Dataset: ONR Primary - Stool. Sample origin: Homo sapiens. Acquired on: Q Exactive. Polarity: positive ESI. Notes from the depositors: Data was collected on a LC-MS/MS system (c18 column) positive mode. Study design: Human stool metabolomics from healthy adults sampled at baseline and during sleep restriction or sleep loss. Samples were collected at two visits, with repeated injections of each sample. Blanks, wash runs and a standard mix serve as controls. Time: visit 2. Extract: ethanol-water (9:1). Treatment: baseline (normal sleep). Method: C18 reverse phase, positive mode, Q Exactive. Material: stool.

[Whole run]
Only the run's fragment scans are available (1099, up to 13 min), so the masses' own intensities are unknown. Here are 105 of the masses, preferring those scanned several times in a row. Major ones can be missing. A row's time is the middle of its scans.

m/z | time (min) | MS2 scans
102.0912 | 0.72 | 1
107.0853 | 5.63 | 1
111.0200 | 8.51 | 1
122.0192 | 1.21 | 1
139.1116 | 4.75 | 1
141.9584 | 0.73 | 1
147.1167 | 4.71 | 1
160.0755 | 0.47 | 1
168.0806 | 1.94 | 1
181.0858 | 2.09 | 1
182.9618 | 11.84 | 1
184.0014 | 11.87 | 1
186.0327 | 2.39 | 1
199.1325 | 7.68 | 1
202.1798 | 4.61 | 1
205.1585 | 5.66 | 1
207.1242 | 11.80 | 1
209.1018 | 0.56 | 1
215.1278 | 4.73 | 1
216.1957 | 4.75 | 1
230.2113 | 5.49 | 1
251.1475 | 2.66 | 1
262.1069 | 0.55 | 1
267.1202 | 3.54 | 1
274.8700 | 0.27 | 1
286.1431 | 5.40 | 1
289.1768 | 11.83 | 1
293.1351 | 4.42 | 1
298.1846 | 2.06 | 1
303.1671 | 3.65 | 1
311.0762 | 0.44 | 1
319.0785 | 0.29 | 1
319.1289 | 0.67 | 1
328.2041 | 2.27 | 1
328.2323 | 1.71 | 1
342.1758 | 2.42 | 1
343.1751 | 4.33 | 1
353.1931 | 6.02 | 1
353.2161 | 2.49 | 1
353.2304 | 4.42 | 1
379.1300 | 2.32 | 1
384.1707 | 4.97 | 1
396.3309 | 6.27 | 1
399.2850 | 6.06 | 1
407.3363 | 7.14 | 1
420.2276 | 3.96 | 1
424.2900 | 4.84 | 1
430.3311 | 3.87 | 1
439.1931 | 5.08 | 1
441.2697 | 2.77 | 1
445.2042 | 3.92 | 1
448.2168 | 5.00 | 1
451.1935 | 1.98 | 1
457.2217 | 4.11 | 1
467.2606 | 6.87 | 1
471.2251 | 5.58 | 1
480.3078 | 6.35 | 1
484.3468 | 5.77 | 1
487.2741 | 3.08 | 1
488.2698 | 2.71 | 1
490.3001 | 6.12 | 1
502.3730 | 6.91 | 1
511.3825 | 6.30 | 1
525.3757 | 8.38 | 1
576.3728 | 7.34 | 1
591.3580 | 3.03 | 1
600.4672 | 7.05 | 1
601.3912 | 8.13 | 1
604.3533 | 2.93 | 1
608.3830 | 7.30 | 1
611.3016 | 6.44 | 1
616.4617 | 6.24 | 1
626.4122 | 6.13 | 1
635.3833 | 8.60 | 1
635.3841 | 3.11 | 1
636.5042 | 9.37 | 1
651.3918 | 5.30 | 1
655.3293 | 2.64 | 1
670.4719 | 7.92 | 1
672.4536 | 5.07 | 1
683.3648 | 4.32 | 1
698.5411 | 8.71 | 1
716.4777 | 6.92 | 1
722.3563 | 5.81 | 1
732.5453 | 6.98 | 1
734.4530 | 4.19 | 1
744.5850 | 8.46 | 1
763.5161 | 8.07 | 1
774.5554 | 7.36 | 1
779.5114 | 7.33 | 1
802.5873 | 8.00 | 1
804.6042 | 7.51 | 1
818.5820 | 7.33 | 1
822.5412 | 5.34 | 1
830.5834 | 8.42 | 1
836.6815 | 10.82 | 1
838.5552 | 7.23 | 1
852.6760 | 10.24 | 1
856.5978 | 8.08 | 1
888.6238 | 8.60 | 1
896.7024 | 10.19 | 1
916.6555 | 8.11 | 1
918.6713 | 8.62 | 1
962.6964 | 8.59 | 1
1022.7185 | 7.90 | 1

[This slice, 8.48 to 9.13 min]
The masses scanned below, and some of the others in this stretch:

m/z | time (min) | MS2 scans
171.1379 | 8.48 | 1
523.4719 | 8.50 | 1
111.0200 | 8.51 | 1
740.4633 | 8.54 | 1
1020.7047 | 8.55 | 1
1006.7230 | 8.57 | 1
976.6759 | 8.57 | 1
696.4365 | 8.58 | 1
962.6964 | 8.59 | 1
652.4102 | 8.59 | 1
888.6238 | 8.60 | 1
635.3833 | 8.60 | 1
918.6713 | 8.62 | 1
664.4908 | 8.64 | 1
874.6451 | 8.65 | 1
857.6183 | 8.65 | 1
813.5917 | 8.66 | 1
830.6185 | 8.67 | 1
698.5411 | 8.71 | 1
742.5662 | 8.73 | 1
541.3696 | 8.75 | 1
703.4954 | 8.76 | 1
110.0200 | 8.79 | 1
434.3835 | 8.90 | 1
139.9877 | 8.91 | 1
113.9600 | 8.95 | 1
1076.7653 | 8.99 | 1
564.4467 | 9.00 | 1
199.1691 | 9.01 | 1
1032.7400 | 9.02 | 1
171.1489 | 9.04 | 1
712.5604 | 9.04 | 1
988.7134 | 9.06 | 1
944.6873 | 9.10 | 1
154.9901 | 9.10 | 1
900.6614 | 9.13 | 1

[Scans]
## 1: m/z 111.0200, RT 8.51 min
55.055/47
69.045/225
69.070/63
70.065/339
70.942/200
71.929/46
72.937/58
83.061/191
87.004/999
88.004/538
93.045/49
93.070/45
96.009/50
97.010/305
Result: Unknown.

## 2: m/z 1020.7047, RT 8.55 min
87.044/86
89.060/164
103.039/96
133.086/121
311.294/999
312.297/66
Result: Fragments with one fitting formula: 103.039 C4H7O3+, 89.060 C4H9O2+, 87.044 C4H7O2+. Commonly read as 89.060 (polyethylene glycol unit), though other structures fit.

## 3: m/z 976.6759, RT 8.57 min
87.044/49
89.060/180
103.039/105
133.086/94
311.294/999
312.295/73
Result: Fragments with one fitting formula: 103.039 C4H7O3+, 89.060 C4H9O2+. Commonly read as 89.060 (polyethylene glycol unit), though other structures fit.

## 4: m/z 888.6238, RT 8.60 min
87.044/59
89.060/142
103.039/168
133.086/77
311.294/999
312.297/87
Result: Tentatively CCCCCCCCCCCCCCCCCC(=O)OCCOCCOCCOCCOCCOCCOCCOCCOCCOCCOCCOCCOCC(=O)O or a related isomer (C44H86O16, [M+NH4]+). (p = 0.68) Class: Carboxylic acids and derivatives.

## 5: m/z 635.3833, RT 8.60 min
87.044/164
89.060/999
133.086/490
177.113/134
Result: [M+H]+ of C28H58O15; probably HO-PEG14-OH, OCCOCCOCCOCCOCCOCCOCCOCCOCCOCCOCCOCCOCCOCCO or a near isomer. (p = 0.81). Class: Organooxygen compounds.
Candidates for C28H58O15 [M+H]+, with the chance of each:
- HO-PEG14-OH, OCCOCCOCCOCCOCCOCCOCCOCCOCCOCCOCCOCCOCCOCCO: 41%
- other: 59%

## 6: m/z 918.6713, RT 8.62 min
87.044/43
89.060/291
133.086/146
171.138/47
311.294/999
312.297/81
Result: [M+NH4]+ of C46H92O16; probably CCCCCCCCCCCCCCCCCC(=O)OCCOCCOCCOCCOCCOCCOCCOCCOCCOCCOCCOCCOCCOCCO or a near isomer. (p = 0.70) Class: Fatty Acyls.

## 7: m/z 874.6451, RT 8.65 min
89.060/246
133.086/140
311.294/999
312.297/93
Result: C44H92NO15+; most likely C44H88O15 as [M+NH4]+. No structure assigned. (p = 0.89).
Candidates for C44H88O15 [M+NH4]+, with the chance of each:
- CCCCCCCCCCCCCCCCCC(=O)OCCOCCOCCOCCOCCOCCOCCOCCOCCOCCOCCOCCOCCO (in silico): 22%
- other: 78%

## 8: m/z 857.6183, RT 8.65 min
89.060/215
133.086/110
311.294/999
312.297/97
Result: Appears at about the same time as scan 7, and together they fit one molecule, C44H88O15, as [M+NH4]+ there and [M+H]+ here. So this ion is probably C44H89O15+.

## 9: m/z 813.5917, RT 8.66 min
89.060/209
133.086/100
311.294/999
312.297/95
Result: Tentatively CCCCCCCCCCCCCCCCCC(=O)OCCOCCOCCOCCOCCOCCOCCOCCOCCOCCOCCOCCO or a related isomer (C42H84O14, [M+H]+). (p = 0.67) Class: Fatty Acyls.

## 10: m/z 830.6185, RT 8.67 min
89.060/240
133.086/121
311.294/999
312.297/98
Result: Elutes with scan 9, and together they fit one molecule, C42H84O14, as [M+H]+ there and [M+NH4]+ here. [M+NH4]+ of C42H84O14; probably CCCCCCCCCCCCCCCCCC(=O)OCCOCCOCCOCCOCCOCCOCCOCCOCCOCCOCCOCCO or a near isomer. (p = 0.73) Class: Fatty Acyls.

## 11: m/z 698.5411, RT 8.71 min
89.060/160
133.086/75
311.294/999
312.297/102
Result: [M+NH4]+ of C36H72O11; probably CCCCCCCCCCCCCCCCCC(=O)OCCOCCOCCOCCOCCOCCOCCOCCOCCO or a near isomer. (p = 0.74) Class: Fatty Acyls.

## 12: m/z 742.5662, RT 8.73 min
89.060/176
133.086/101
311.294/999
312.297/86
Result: Tentatively CCCCCCCCCCCCCCCCCC(=O)OCCOCCOCCOCCOCCOCCOCCOCCOCCOCCO or a related isomer (C38H76O12, [M+NH4]+). (p = 0.69) Class: Fatty Acyls.

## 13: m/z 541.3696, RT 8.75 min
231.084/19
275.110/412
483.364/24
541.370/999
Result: [M+Na]+ of C28H54O8; probably CCCCCCCCCCCCCCCCCC(=O)OCCOCCOCCOCCOCC(=O)O or a near isomer. (p = 0.78) Class: Carboxylic acids and derivatives.

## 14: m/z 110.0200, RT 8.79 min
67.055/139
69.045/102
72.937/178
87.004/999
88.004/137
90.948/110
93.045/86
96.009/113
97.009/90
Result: No confident match or formula.

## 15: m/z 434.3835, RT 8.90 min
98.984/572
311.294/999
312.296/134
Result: Composition C24H52NO5+; not identified further. Much of the strong signal is not assigned to this ion.

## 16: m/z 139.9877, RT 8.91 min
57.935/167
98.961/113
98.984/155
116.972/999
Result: Likely inorganic or metal-containing ion. (p = 0.80)

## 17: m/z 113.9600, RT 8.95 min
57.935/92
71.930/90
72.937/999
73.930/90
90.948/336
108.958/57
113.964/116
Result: Likely inorganic or metal-containing ion. (p = 0.80)

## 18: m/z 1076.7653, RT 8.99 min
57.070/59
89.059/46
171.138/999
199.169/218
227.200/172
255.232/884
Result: Fragments with one fitting formula: 171.138 C10H19O2+, 57.070 C4H9+.

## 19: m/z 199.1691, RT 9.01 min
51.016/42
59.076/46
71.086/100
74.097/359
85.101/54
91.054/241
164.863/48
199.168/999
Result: Best ion formula, uncertain: C12H23O2+.

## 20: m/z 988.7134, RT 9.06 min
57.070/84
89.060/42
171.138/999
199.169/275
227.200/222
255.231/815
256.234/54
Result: Best ion formula, uncertain: C50H102NO17+. (p = 0.68).
Candidates for C50H98O17 [M+NH4]+, with the chance of each:
- CCCCCCCCCCCCCC(=O)OCCOCCOCCOCCOCCOCCOCCOCCOCCOCCOCCOCCOCCOCCOC(=O)CCCCCCC (in silico): 17%
- other: 83%

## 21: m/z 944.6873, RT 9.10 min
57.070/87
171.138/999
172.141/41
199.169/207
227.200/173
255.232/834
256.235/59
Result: C48H98NO16+; most likely C48H94O16 as [M+NH4]+. No structure assigned. (p = 0.87). Class: Glycerolipids.
Candidates for C48H94O16 [M+NH4]+, with the chance of each:
- CCCCCCCCCCCCCC(=O)OCCOCCOCCOCCOCCOCCOCCOCCOCCOCCOCCOCCOCCOC(=O)CCCCCCC (in silico): 11%
- CCCCCCCCCCCC(=O)OCCOCCOCCOCCOCCOCCOCCOCCOCCOCCOCCOCCOCCOC(=O)CCCCCCCCC (in silico): 10%
- other: 79%

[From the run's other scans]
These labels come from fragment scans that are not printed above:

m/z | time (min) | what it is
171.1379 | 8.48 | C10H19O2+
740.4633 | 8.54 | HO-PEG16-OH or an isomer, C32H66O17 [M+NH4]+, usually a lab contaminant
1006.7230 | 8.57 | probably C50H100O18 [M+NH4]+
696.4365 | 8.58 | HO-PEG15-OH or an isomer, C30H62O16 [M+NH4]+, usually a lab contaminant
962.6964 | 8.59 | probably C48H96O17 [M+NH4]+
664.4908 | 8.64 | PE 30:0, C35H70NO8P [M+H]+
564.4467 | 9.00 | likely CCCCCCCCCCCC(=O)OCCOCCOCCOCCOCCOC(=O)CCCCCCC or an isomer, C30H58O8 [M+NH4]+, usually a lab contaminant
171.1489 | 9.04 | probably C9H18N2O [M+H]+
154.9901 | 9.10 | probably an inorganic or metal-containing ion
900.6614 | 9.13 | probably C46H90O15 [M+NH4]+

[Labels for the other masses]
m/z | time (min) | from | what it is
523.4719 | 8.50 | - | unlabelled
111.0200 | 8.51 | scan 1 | unlabelled
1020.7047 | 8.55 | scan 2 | unlabelled
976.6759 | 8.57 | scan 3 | unlabelled
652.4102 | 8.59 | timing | probably [M+NH4]+ of the molecule that gives 635.3833 (likely HO-PEG14-OH or an isomer), usually a lab contaminant
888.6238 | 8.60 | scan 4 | tentatively CCCCCCCCCCCCCCCCCC(=O)OCCOCCOCCOCCOCCOCCOCCOCCOCCOCCOCCOCCOCC(=O)O or an isomer, C44H86O16 [M+NH4]+, usually a lab contaminant
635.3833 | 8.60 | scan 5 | likely HO-PEG14-OH or an isomer, C28H58O15 [M+H]+, usually a lab contaminant
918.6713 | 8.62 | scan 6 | likely CCCCCCCCCCCCCCCCCC(=O)OCCOCCOCCOCCOCCOCCOCCOCCOCCOCCOCCOCCOCCOCCO or an isomer, C46H92O16 [M+NH4]+, usually a lab contaminant
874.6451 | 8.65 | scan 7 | probably C44H88O15 [M+NH4]+
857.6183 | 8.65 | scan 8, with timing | probably [M+H]+ of the molecule that gives 874.6451 (C44H88O15)
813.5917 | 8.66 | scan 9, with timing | probably [M+H]+ of the molecule that gives 830.6185 (C42H84O14), usually a lab contaminant
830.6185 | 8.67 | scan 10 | likely CCCCCCCCCCCCCCCCCC(=O)OCCOCCOCCOCCOCCOCCOCCOCCOCCOCCOCCOCCO or an isomer, C42H84O14 [M+NH4]+, usually a lab contaminant
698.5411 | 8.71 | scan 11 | likely CCCCCCCCCCCCCCCCCC(=O)OCCOCCOCCOCCOCCOCCOCCOCCOCCO or an isomer, C36H72O11 [M+NH4]+, usually a lab contaminant
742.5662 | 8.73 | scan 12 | tentatively CCCCCCCCCCCCCCCCCC(=O)OCCOCCOCCOCCOCCOCCOCCOCCOCCOCCO or an isomer, C38H76O12 [M+NH4]+, usually a lab contaminant
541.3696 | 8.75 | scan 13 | likely CCCCCCCCCCCCCCCCCC(=O)OCCOCCOCCOCCOCC(=O)O or an isomer, C28H54O8 [M+Na]+, usually a lab contaminant
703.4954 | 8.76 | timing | probably [M+Na]+ of the molecule that gives 698.5411 (C36H72O11), usually a lab contaminant
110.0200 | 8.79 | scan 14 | unlabelled
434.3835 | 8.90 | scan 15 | probably C24H52NO5+ (the spectrum may be mixed)
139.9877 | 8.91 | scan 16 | probably an inorganic or metal-containing ion
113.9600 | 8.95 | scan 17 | probably an inorganic or metal-containing ion
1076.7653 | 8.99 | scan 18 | unlabelled
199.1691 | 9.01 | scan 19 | tentatively C12H23O2+
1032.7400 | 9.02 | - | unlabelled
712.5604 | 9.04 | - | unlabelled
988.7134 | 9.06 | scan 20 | tentatively C50H102NO17+
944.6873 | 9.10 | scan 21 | probably C48H94O16 [M+NH4]+

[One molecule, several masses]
- At 8.60 min, 2 masses probably come from one molecule, likely HO-PEG14-OH or an isomer (C28H58O15), usually a lab contaminant: 635.3833 [M+H]+ and 652.4102 [M+NH4]+.
- At 8.65 min, 2 masses probably come from one molecule, C44H88O15: 874.6451 [M+NH4]+ and 857.6183 [M+H]+.
- At 8.67 min, 2 masses probably come from one molecule, likely CCCCCCCCCCCCCCCCCC(=O)OCCOCCOCCOCCOCCOCCOCCOCCOCCOCCOCCOCCO or an isomer (C42H84O14), usually a lab contaminant: 830.6185 [M+NH4]+ and 813.5917 [M+H]+.
- At 8.71 min, 2 masses probably come from one molecule, likely CCCCCCCCCCCCCCCCCC(=O)OCCOCCOCCOCCOCCOCCOCCOCCOCCO or an isomer (C36H72O11), usually a lab contaminant: 698.5411 [M+NH4]+ and 703.4954 [M+Na]+.